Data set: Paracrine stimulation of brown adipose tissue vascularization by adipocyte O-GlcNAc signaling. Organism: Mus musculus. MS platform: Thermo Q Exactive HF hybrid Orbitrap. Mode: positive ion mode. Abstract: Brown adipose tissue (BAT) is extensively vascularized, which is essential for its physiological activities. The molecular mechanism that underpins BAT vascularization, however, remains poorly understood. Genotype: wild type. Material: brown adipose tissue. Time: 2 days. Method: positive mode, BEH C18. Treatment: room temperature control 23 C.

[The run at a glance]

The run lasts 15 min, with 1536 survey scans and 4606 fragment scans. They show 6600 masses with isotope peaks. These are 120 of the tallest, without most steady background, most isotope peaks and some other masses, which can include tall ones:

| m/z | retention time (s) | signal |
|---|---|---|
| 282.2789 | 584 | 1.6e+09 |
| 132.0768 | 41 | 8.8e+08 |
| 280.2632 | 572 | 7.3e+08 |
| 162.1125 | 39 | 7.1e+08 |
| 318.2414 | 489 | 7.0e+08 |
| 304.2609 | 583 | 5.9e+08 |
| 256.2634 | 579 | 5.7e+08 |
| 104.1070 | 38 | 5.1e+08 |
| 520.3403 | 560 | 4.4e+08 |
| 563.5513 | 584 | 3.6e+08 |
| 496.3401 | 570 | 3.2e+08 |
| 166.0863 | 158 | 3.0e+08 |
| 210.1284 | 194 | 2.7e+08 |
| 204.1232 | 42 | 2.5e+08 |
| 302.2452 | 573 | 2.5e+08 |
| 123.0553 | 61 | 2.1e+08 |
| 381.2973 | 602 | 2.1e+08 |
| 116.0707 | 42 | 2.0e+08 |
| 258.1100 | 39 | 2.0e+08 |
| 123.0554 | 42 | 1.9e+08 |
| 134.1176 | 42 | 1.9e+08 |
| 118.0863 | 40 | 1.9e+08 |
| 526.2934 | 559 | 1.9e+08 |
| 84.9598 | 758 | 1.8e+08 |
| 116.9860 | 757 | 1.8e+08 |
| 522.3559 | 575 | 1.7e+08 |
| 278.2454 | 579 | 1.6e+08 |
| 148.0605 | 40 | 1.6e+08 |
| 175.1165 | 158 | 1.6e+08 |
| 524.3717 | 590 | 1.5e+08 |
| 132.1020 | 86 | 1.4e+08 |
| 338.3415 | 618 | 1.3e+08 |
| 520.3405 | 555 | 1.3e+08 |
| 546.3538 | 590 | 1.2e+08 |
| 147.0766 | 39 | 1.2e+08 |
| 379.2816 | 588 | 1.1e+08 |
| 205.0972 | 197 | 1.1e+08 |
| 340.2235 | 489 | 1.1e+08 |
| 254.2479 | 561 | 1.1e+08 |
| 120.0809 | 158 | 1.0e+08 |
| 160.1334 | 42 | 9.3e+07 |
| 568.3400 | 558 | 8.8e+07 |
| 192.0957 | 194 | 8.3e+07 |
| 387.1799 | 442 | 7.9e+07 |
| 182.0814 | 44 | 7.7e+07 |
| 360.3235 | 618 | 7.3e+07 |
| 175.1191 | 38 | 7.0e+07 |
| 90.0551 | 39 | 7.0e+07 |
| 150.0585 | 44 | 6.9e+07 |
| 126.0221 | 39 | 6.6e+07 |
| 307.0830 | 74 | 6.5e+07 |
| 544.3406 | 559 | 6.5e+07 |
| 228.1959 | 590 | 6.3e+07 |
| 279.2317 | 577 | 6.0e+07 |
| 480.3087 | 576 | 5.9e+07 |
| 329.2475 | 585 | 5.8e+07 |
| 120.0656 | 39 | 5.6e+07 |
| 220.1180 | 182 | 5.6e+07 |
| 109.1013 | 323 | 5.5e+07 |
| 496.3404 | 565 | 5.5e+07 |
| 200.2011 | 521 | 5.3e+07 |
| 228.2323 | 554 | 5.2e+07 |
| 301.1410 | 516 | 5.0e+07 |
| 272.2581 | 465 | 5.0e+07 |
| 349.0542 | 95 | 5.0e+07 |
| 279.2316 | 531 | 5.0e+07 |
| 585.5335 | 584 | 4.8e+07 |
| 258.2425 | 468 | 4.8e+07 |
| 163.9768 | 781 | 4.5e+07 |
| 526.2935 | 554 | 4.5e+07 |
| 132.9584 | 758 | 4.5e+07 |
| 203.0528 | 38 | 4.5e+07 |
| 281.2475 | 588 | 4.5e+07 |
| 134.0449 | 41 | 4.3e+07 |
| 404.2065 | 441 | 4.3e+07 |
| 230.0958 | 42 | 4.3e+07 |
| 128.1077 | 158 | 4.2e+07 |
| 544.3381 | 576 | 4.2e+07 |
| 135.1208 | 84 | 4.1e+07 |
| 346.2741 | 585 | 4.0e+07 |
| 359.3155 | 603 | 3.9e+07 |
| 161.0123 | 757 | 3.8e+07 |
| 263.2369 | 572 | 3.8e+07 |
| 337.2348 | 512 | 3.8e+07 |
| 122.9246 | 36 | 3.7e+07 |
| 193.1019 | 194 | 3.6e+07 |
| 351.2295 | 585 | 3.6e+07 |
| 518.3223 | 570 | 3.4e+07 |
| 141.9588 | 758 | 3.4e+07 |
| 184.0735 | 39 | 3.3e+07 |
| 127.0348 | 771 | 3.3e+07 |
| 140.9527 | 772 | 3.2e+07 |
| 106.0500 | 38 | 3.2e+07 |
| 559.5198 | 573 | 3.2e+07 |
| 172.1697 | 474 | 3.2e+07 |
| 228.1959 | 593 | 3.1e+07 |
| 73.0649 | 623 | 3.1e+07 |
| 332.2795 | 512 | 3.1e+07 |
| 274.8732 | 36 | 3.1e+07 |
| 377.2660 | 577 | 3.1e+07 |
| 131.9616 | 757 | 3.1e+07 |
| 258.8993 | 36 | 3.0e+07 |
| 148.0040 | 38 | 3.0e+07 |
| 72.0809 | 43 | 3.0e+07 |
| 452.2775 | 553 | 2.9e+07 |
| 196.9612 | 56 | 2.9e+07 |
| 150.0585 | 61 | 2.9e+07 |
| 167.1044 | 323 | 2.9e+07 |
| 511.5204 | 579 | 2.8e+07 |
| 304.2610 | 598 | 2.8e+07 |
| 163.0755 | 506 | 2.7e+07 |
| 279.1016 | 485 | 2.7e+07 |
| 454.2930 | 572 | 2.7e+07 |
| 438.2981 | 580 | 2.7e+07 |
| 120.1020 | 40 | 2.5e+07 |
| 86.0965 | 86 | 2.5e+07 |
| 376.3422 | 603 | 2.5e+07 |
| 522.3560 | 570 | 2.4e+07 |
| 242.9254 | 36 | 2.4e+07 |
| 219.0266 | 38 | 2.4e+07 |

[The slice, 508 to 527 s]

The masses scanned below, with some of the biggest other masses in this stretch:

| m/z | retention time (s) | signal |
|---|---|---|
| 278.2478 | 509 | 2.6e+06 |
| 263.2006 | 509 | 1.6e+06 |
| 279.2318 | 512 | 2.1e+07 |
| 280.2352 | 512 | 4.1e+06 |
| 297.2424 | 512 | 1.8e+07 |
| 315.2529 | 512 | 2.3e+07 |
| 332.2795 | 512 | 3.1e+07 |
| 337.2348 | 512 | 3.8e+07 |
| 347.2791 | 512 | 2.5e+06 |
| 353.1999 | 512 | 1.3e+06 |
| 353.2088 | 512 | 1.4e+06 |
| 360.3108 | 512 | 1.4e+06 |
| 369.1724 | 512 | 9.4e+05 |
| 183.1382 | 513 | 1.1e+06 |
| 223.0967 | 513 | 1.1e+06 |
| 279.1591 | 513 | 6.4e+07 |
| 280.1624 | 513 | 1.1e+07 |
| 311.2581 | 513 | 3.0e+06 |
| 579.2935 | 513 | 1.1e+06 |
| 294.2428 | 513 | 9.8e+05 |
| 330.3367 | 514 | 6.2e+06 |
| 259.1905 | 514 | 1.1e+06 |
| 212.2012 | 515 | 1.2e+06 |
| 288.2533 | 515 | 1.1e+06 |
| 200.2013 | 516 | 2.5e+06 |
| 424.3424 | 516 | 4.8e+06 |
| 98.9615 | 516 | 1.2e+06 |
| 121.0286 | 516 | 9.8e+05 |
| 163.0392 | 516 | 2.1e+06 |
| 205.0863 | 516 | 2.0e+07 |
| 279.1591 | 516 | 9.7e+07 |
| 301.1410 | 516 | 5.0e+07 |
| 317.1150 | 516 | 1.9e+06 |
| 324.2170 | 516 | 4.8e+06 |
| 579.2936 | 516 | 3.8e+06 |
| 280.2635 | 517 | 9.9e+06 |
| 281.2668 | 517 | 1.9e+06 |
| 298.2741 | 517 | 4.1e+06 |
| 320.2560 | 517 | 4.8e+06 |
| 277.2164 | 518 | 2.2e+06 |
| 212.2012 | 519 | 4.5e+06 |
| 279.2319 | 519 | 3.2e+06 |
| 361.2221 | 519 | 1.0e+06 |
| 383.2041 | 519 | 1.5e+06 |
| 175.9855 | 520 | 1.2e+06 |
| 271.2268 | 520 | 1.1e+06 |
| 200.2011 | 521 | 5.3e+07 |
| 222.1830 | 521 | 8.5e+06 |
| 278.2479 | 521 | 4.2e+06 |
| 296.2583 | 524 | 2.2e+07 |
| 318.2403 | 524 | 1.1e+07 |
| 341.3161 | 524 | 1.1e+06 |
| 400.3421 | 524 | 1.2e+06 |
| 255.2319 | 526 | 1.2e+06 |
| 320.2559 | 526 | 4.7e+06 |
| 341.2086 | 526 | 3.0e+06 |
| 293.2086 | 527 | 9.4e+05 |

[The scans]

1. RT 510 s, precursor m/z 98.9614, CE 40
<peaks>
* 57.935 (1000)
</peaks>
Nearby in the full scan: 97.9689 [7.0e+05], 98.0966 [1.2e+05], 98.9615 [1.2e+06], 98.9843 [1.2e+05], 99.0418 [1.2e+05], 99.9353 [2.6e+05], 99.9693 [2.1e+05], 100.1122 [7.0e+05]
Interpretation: Likely inorganic or metal-containing ion.

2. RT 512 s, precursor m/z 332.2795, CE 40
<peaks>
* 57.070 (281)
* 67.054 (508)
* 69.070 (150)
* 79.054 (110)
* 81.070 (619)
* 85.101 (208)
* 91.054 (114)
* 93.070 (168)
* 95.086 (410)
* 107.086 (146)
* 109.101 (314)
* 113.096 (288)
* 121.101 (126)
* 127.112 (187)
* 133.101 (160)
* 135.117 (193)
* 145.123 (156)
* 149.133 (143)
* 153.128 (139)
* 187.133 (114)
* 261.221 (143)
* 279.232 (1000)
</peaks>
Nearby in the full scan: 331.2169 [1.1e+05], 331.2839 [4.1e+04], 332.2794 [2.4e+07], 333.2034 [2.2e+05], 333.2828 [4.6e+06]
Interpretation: C18H38NO4+; most likely C18H34O4 as [M+NH4]+. No structure assigned.
Peak assignments: 279.232 C18H31O2+ (loss of 2 H2O + NH3); 261.221 C18H29O+; 187.133 C10H19O3+; 153.128 C10H17O+; 149.133 C11H17+; 145.123 C8H17O2+; 135.117 C10H15+; 133.101 C10H13+; 127.112 C8H15O+; 121.101 C9H13+; 113.096 C7H13O+; 109.101 C8H13+; 107.086 C8H11+; 95.086 C7H11+; 93.070 C7H9+; 91.054 C7H7+; 85.101 C6H13+; 81.070 C6H9+; 79.054 C6H7+; 69.070 C5H9+; 67.054 C5H7+; 57.070 C4H9+

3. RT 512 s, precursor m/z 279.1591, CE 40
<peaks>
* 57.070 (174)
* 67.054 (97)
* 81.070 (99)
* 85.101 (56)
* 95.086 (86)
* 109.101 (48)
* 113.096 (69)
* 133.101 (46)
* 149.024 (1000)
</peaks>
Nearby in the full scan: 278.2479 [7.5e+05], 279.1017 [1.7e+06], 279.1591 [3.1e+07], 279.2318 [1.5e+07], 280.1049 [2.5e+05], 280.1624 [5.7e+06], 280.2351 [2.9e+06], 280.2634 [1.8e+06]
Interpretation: Formula C16H22O4, ion [M+H]+. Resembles Dibutyl phthalate (CCCCOC(=O)c1ccccc1C(=O)OCCCC) but not peak for peak; possibly an isomer. (Benzene and substituted derivatives).
Peak assignments: 149.024 C8H5O3+; 133.101 C10H13+; 109.101 C8H13+; 95.086 C7H11+; 81.070 C6H9+; 67.054 C5H7+; 57.070 C4H9+

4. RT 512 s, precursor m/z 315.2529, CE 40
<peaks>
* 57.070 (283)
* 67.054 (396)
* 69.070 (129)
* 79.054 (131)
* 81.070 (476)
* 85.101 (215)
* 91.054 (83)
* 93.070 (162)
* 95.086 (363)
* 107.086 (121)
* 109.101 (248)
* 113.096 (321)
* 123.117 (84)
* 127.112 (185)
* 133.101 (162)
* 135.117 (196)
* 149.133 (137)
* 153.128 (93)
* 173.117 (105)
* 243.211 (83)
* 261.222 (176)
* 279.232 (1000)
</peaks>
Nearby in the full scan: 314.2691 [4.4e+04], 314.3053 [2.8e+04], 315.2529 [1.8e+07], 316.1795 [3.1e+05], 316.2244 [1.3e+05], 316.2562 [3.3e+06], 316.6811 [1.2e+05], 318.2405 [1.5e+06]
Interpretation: Appears at about the same time as scan 2, and together they fit one molecule, C18H34O4, as [M+NH4]+ there and [M+H]+ here. So this ion is probably C18H35O4+.
Peak assignments: 279.232 C18H31O2+ (loss of 2 H2O); 261.222 C18H29O+ (loss of 3 H2O); 243.211 C18H27+; 173.117 C9H17O3+; 153.128 C10H17O+; 149.133 C11H17+; 135.117 C10H15+; 133.101 C10H13+; 127.112 C8H15O+; 123.117 C9H15+; 113.096 C7H13O+; 109.101 C8H13+; 107.086 C8H11+; 95.086 C7H11+; 93.070 C7H9+; 91.054 C7H7+; 85.101 C6H13+; 81.070 C6H9+; 79.054 C6H7+; 69.070 C5H9+; 67.054 C5H7+; 57.070 C4H9+

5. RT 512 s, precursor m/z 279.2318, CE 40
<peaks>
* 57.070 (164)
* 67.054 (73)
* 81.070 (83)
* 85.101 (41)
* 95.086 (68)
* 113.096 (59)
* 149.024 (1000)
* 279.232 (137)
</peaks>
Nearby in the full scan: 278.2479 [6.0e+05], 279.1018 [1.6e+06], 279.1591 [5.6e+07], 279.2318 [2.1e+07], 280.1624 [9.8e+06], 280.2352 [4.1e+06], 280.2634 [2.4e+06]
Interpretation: Elutes with scan 2, and together they fit one molecule, C18H34O4, as [M+NH4]+ there and [M+H-2H2O]+ here. That would make the ion C18H31O2+.

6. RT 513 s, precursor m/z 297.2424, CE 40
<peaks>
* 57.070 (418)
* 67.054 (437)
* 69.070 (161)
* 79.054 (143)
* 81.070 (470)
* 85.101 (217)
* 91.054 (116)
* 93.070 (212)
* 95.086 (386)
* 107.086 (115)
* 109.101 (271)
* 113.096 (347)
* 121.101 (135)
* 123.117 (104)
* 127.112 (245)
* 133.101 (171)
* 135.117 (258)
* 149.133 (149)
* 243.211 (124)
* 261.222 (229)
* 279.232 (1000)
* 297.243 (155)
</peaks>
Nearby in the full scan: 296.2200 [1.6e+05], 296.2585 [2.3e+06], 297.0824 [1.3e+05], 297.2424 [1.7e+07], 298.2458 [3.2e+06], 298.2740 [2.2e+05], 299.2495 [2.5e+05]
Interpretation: Comes out with scan 2, and the two masses fit one molecule, C18H34O4, as [M+NH4]+ there and [M+H-H2O]+ here. So this ion is probably C18H33O3+.
Peak assignments: 297.243 precursor; 279.232 C18H31O2+ (loss of H2O); 261.222 C18H29O+ (loss of 2 H2O); 243.211 C18H27+ (loss of 3 H2O); 149.133 C11H17+; 135.117 C10H15+; 133.101 C10H13+; 127.112 C8H15O+; 123.117 C9H15+; 121.101 C9H13+; 113.096 C7H13O+; 109.101 C8H13+; 107.086 C8H11+; 95.086 C7H11+; 93.070 C7H9+; 91.054 C7H7+; 85.101 C6H13+; 81.070 C6H9+; 79.054 C6H7+; 69.070 C5H9+; 67.054 C5H7+; 57.070 C4H9+

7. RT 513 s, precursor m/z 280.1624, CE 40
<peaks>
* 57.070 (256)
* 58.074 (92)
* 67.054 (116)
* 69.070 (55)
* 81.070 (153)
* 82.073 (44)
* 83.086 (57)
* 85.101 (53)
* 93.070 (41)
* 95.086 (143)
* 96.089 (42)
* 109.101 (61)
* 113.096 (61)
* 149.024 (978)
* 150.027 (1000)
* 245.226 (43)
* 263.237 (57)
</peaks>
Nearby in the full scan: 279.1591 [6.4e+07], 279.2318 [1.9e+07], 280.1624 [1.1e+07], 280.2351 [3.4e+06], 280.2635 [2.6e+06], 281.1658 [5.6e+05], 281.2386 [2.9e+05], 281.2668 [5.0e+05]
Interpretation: Ion formula C16H23O4+; adduct and structure open. Likely class: Benzene and substituted derivatives. The selected precursor is its M+1 isotope peak.

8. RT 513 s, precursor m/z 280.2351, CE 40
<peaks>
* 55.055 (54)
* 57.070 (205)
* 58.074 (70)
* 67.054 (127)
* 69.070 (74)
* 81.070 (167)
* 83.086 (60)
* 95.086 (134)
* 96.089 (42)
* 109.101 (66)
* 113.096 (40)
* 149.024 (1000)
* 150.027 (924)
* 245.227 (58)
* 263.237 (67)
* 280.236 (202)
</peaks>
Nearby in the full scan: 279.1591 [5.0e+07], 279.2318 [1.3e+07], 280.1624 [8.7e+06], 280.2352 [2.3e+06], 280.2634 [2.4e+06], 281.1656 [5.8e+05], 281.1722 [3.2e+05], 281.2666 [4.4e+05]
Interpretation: Ion formula C18H31O2+; adduct and structure open. The selected precursor is its M+1 isotope peak. The spectrum may be mixed.

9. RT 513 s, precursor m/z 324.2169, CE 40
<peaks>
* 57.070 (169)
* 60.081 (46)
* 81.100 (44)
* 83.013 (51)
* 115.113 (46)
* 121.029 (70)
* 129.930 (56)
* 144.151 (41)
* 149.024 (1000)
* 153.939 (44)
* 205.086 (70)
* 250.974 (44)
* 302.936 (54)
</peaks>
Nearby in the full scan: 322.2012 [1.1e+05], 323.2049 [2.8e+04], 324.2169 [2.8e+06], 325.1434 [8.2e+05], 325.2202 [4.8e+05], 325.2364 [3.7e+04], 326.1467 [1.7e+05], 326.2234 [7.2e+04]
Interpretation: C18H30NO4+; most likely C18H26O4 as [M+NH4]+. No structure assigned. Likely class: Benzene and substituted derivatives.
Peak assignments: 149.024 C8H5O3+; 121.029 C7H5O2+; 115.113 C7H15O+; 83.013 C4H3O2+; 57.070 C4H9+

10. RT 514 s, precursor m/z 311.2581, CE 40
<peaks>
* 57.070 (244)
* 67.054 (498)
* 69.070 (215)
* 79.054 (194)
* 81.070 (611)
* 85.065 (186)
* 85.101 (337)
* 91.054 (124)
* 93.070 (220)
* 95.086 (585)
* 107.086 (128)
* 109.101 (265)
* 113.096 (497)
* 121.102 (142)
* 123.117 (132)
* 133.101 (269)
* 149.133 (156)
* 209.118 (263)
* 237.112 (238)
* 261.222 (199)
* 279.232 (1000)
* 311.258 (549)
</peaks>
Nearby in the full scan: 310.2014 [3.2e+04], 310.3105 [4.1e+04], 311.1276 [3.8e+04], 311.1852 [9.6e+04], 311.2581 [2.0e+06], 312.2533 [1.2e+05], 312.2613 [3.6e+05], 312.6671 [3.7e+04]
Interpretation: Probably FA 18:2;O methyl ester, C19H34O3, as [M+H]+.
Peak assignments: 311.258 precursor; 279.232 C18H31O2+ (loss of CH4O); 261.222 C18H29O+; 149.133 C11H17+; 133.101 C10H13+; 123.117 C9H15+; 121.102 C9H13+; 113.096 C7H13O+; 109.101 C8H13+; 107.086 C8H11+; 95.086 C7H11+; 93.070 C7H9+; 91.054 C7H7+; 85.101 C6H13+; 85.065 C5H9O+; 81.070 C6H9+; 79.054 C6H7+; 69.070 C5H9+; 67.054 C5H7+; 57.070 C4H9+

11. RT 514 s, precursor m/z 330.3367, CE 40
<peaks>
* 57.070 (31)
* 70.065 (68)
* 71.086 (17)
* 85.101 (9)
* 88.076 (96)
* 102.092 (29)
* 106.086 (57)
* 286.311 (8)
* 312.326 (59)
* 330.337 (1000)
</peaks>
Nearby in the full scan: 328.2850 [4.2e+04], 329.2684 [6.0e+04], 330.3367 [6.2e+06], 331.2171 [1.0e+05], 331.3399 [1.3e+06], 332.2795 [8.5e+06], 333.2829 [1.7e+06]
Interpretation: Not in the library, but it fragments like Lauryldiethanolamine (CCCCCCCCCCCCN(CCO)CCO) offset by +56.0626 = +C4H8. (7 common, 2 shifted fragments) So [M+H]+ of C20H43NO2. Suggests C4H8 more (longer chain).
Peak assignments: 330.337 precursor; 312.326 C20H42NO+ (loss of H2O); 286.311 C18H40NO+ (loss of C2H4O); 106.086 C4H12NO2+; 102.092 C5H12NO+; 88.076 C4H10NO+; 85.101 C6H13+; 71.086 C5H11+; 70.065 C4H8N+; 57.070 C4H9+

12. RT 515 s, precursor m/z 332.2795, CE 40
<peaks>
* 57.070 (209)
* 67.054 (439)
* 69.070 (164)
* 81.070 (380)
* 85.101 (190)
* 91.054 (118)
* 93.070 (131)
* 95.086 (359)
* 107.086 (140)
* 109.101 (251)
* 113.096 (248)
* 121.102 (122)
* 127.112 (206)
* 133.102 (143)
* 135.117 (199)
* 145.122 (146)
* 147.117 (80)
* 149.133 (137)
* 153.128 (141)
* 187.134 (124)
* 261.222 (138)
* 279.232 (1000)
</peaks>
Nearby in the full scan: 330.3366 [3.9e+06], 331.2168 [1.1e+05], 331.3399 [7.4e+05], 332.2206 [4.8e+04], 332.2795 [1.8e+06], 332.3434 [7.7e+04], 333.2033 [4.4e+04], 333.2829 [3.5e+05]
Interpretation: Ion formula C18H38NO4+; adduct and structure open.
Peak assignments: 279.232 C18H31O2+ (loss of 2 H2O + NH3); 261.222 C18H29O+; 187.134 C10H19O3+; 153.128 C10H17O+; 149.133 C11H17+; 147.117 C11H15+; 145.122 C8H17O2+; 135.117 C10H15+; 133.102 C10H13+; 127.112 C8H15O+; 121.102 C9H13+; 113.096 C7H13O+; 109.101 C8H13+; 107.086 C8H11+; 95.086 C7H11+; 93.070 C7H9+; 91.054 C7H7+; 85.101 C6H13+; 81.070 C6H9+; 69.070 C5H9+; 67.054 C5H7+; 57.070 C4H9+

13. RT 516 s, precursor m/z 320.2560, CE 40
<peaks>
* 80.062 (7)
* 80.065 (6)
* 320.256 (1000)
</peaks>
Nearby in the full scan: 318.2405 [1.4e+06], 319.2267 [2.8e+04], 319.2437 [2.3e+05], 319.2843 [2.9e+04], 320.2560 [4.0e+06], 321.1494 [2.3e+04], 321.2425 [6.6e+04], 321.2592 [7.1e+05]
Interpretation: Ion formula C18H35NNaO2+; adduct and structure open. This ion alone may not settle the call.

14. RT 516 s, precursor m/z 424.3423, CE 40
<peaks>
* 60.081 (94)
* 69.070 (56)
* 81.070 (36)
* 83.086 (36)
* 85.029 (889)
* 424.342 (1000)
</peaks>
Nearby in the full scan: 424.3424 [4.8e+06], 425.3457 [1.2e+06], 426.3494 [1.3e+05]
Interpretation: Ion formula C25H46NO4+; adduct and structure open. Likely class: Fatty Acyls.
Peak assignments: 424.342 precursor; 85.029 C4H5O2+; 83.086 C6H11+; 81.070 C6H9+; 69.070 C5H9+; 60.081 C3H10N+

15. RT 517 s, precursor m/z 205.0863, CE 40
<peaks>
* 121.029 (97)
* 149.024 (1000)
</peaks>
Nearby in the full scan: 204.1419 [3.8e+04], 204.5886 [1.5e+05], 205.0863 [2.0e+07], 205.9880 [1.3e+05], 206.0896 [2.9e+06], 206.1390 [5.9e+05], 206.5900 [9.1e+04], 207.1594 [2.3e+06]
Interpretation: Ion formula C12H13O3+; adduct and structure open. Likely class: Benzene and substituted derivatives. May be an in-source fragment.
Peak assignments: 149.024 C8H5O3+ (loss of C4H8); 121.029 C7H5O2+ (loss of C5H8O)

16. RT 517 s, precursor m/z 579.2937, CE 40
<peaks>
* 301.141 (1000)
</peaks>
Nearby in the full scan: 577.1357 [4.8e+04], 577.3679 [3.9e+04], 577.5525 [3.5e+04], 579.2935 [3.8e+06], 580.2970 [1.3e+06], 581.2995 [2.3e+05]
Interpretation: Best ion formula, uncertain: C32H44NaO8+. This scan alone may not settle the call.
Peak assignments: 301.141 C16H22NaO4+

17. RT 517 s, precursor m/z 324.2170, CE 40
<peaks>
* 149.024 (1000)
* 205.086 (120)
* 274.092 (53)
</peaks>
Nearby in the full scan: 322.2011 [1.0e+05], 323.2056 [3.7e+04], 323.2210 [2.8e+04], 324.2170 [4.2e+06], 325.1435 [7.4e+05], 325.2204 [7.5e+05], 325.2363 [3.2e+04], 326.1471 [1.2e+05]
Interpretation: Ion formula C18H30NO4+; adduct and structure open. Likely class: Benzene and substituted derivatives.
Peak assignments: 149.024 C8H5O3+

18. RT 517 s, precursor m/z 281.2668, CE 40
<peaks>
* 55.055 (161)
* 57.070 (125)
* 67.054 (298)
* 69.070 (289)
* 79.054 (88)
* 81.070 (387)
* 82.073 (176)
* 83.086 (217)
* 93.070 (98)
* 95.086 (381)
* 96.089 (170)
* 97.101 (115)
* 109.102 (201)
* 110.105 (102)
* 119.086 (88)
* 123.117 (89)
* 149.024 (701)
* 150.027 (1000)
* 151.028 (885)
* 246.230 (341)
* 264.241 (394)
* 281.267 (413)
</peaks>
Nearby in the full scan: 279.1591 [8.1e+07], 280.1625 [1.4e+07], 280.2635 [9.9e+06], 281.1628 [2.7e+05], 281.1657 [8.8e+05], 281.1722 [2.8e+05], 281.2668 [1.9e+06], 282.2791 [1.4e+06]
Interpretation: Ion formula C18H34NO+; adduct and structure open. The selected precursor is its M+1 isotope peak.

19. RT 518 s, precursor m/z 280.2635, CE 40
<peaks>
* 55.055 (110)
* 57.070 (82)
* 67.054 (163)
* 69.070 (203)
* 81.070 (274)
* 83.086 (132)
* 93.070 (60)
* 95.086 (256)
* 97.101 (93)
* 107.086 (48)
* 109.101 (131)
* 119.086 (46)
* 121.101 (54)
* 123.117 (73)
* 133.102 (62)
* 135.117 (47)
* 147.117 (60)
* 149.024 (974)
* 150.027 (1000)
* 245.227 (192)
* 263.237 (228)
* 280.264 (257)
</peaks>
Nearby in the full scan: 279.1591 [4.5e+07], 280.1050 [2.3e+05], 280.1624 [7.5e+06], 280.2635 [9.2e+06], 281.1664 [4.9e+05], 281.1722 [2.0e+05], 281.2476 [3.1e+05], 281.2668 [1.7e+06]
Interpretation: Ion formula C18H34NO+; adduct and structure open. Some main peaks are unassigned, so the spectrum may be mixed.

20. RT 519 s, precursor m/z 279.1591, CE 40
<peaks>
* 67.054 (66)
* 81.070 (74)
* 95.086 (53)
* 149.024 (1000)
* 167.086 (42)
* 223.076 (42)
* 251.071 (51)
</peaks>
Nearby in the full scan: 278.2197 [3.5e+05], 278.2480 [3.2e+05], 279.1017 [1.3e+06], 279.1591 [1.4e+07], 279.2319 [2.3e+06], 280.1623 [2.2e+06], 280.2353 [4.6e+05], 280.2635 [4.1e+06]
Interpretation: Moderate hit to Dibutyl phthalate, C(CCC)OC(=O)c1ccccc1C(=O)OCCCC; C16H22O4 as [M+H]+. The formula is firmer than the structure. Alternative with the same formula: Diisobutyl phthalate (CC(C)COC(=O)c1ccccc1C(=O)OCC(C)C). Compound class: Benzene and substituted derivatives.
Peak assignments: 149.024 C8H5O3+; 95.086 C7H11+; 81.070 C6H9+; 67.054 C5H7+

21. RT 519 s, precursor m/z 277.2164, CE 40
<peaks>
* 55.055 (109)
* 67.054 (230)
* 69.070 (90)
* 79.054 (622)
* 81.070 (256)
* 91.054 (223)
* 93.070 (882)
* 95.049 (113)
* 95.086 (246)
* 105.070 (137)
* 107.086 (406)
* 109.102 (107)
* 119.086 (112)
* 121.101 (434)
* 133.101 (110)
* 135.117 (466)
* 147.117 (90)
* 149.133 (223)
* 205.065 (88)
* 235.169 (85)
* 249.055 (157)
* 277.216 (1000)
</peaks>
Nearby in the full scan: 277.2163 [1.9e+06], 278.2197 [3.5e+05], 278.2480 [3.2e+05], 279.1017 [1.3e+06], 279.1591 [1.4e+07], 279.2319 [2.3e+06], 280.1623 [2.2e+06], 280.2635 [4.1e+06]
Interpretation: Ion formula C18H29O2+; adduct and structure open.
Peak assignments: 277.216 precursor; 235.169 C15H23O2+ (loss of C3H6); 149.133 C11H17+; 147.117 C11H15+; 135.117 C10H15+; 133.101 C10H13+; 121.101 C9H13+; 119.086 C9H11+; 109.102 C8H13+; 107.086 C8H11+; 105.070 C8H9+; 95.086 C7H11+; 95.049 C6H7O+; 93.070 C7H9+; 91.054 C7H7+; 81.070 C6H9+; 79.054 C6H7+; 69.070 C5H9+; 67.054 C5H7+; 55.055 C4H7+

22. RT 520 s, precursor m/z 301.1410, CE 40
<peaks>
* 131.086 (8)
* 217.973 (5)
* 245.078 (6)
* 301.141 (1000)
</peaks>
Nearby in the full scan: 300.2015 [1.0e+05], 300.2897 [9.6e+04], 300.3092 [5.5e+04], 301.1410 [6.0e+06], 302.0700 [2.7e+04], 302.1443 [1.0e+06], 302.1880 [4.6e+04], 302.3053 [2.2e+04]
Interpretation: Elutes with scan 20, and the two masses fit one molecule, C16H22O4, as [M+H]+ there and [M+Na]+ here. So this ion is probably C16H22NaO4+.
Peak assignments: 301.141 precursor; 245.078 C12H14NaO4+ (loss of C4H8); 131.086 C10H11+

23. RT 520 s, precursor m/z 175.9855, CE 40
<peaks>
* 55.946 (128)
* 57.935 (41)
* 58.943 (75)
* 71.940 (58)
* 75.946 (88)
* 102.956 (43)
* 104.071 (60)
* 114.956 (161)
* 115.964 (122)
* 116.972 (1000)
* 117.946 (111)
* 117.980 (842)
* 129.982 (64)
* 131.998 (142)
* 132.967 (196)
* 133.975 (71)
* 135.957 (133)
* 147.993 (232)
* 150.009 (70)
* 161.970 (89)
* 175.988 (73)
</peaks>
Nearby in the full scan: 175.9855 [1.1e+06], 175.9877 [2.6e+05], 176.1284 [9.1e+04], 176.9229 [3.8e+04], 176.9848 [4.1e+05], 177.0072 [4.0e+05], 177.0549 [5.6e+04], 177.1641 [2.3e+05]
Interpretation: Likely inorganic or metal-containing ion.

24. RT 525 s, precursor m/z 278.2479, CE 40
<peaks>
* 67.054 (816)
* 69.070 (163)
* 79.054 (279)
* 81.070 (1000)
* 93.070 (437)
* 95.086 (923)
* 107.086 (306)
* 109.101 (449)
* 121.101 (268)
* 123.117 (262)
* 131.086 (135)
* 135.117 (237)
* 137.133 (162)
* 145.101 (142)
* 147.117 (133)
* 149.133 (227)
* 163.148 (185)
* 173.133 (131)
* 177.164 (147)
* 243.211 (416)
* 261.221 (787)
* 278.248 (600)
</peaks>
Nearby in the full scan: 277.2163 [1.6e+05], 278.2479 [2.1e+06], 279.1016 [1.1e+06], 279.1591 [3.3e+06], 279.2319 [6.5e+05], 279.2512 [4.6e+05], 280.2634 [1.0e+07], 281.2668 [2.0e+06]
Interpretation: Ion formula C18H32NO+; adduct and structure open. Likely class: Fatty Acyls.
Peak assignments: 278.248 precursor; 261.221 C18H29O+ (loss of NH3); 243.211 C18H27+ (loss of H2O + NH3); 177.164 C13H21+; 163.148 C12H19+; 149.133 C11H17+; 147.117 C11H15+; 145.101 C11H13+; 137.133 C10H17+; 135.117 C10H15+; 131.086 C10H11+; 123.117 C9H15+; 121.101 C9H13+; 109.101 C8H13+; 107.086 C8H11+; 95.086 C7H11+; 93.070 C7H9+; 81.070 C6H9+; 79.054 C6H7+; 69.070 C5H9+; 67.054 C5H7+

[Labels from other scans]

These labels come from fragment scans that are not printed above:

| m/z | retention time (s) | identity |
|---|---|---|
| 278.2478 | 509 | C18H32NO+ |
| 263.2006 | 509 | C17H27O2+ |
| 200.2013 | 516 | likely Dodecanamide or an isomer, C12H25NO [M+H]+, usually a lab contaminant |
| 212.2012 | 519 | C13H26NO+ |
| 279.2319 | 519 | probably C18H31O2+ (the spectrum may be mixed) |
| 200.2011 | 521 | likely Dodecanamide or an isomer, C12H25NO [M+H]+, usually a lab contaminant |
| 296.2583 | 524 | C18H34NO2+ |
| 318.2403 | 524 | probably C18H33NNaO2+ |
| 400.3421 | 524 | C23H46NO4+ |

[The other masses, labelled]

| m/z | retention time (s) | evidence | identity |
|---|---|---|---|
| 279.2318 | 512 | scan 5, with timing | probably [M+H-2H2O]+ of the molecule that gives 332.2795 (C18H34O4) |
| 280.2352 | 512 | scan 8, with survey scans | probably an isotope peak of 279.2318 |
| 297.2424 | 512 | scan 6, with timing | probably [M+H-H2O]+ of the molecule that gives 332.2795 (C18H34O4) |
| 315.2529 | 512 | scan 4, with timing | probably [M+H]+ of the molecule that gives 332.2795 (C18H34O4) |
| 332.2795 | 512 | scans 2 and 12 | probably C18H34O4 [M+NH4]+ |
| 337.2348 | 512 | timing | probably [M+Na]+ of the molecule that gives 332.2795 (C18H34O4) |
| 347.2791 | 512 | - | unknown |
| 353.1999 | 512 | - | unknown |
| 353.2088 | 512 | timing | probably [M+K]+ of the molecule that gives 332.2795 (C18H34O4) |
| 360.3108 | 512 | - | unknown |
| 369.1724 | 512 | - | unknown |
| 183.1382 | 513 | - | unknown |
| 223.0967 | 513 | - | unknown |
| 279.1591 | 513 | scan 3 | tentatively Dibutyl phthalate or an isomer, C16H22O4 [M+H]+, usually a lab contaminant |
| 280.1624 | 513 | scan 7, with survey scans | probably an isotope peak of 279.1591 |
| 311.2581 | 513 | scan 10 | likely FA 18:2;O methyl ester, C19H34O3 [M+H]+ |
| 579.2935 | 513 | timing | probably [2M+Na]+ of the molecule that gives 279.1591 (tentatively Dibutyl phthalate or an isomer), usually a lab contaminant |
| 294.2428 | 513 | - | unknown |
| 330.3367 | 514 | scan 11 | probably C20H43NO2 [M+H]+ |
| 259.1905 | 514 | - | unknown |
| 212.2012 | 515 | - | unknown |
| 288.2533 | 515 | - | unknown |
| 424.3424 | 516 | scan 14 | C25H46NO4+ |
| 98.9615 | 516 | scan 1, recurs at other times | probably an inorganic or metal-containing ion (perhaps background, or a peak's tail) |
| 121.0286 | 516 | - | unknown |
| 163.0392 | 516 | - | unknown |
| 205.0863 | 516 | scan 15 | C12H13O3+ |
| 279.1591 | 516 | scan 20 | tentatively Dibutyl phthalate or an isomer, C16H22O4 [M+H]+, usually a lab contaminant |
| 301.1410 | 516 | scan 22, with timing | probably [M+Na]+ of the molecule that gives 279.1591 (tentatively Dibutyl phthalate or an isomer), usually a lab contaminant |
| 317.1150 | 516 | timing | probably [M+K]+ of the molecule that gives 279.1591 (tentatively Dibutyl phthalate or an isomer), usually a lab contaminant |
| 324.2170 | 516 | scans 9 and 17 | probably C18H26O4 [M+NH4]+ |
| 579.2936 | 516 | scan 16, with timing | probably [2M+Na]+ of the molecule that gives 279.1591 (tentatively Dibutyl phthalate or an isomer), usually a lab contaminant |
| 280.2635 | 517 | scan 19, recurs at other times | probably C18H34NO+ (the spectrum may be mixed) (perhaps background, or a peak's tail) |
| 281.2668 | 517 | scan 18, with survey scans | probably an isotope peak of 280.2635 |
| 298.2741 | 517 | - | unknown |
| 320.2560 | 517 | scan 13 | probably C18H35NNaO2+ |
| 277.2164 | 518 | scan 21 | C18H29O2+ |
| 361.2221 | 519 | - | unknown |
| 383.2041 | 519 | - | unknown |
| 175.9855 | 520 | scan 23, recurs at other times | probably an inorganic or metal-containing ion (perhaps background, or a peak's tail) |
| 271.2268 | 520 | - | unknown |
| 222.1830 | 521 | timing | probably [M+Na]+ of the molecule that gives 200.2011 (likely Dodecanamide or an isomer), usually a lab contaminant |
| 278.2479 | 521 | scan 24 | C18H32NO+ |
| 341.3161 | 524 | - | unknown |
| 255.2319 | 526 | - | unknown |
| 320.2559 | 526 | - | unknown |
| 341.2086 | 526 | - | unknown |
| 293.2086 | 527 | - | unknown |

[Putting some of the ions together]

- At 512 s, 6 masses probably come from one molecule, C18H34O4: 332.2795 [M+NH4]+, 315.2529 [M+H]+, 337.2348 [M+Na]+, 353.2088 [M+K]+, 297.2424 [M+H-H2O]+ and 279.2318 [M+H-2H2O]+.
- At 513 s, 2 masses probably come from one molecule, tentatively Dibutyl phthalate or an isomer (C16H22O4), usually a lab contaminant: 279.1591 [M+H]+ and 579.2935 [2M+Na]+.
- At 516 s, 4 masses probably come from one molecule, tentatively Dibutyl phthalate or an isomer (C16H22O4), usually a lab contaminant: 279.1591 [M+H]+, 301.1410 [M+Na]+, 317.1150 [M+K]+ and 579.2936 [2M+Na]+.
- At 521 s, 2 masses probably come from one molecule, likely Dodecanamide or an isomer (C12H25NO), usually a lab contaminant: 200.2011 [M+H]+ and 222.1830 [M+Na]+.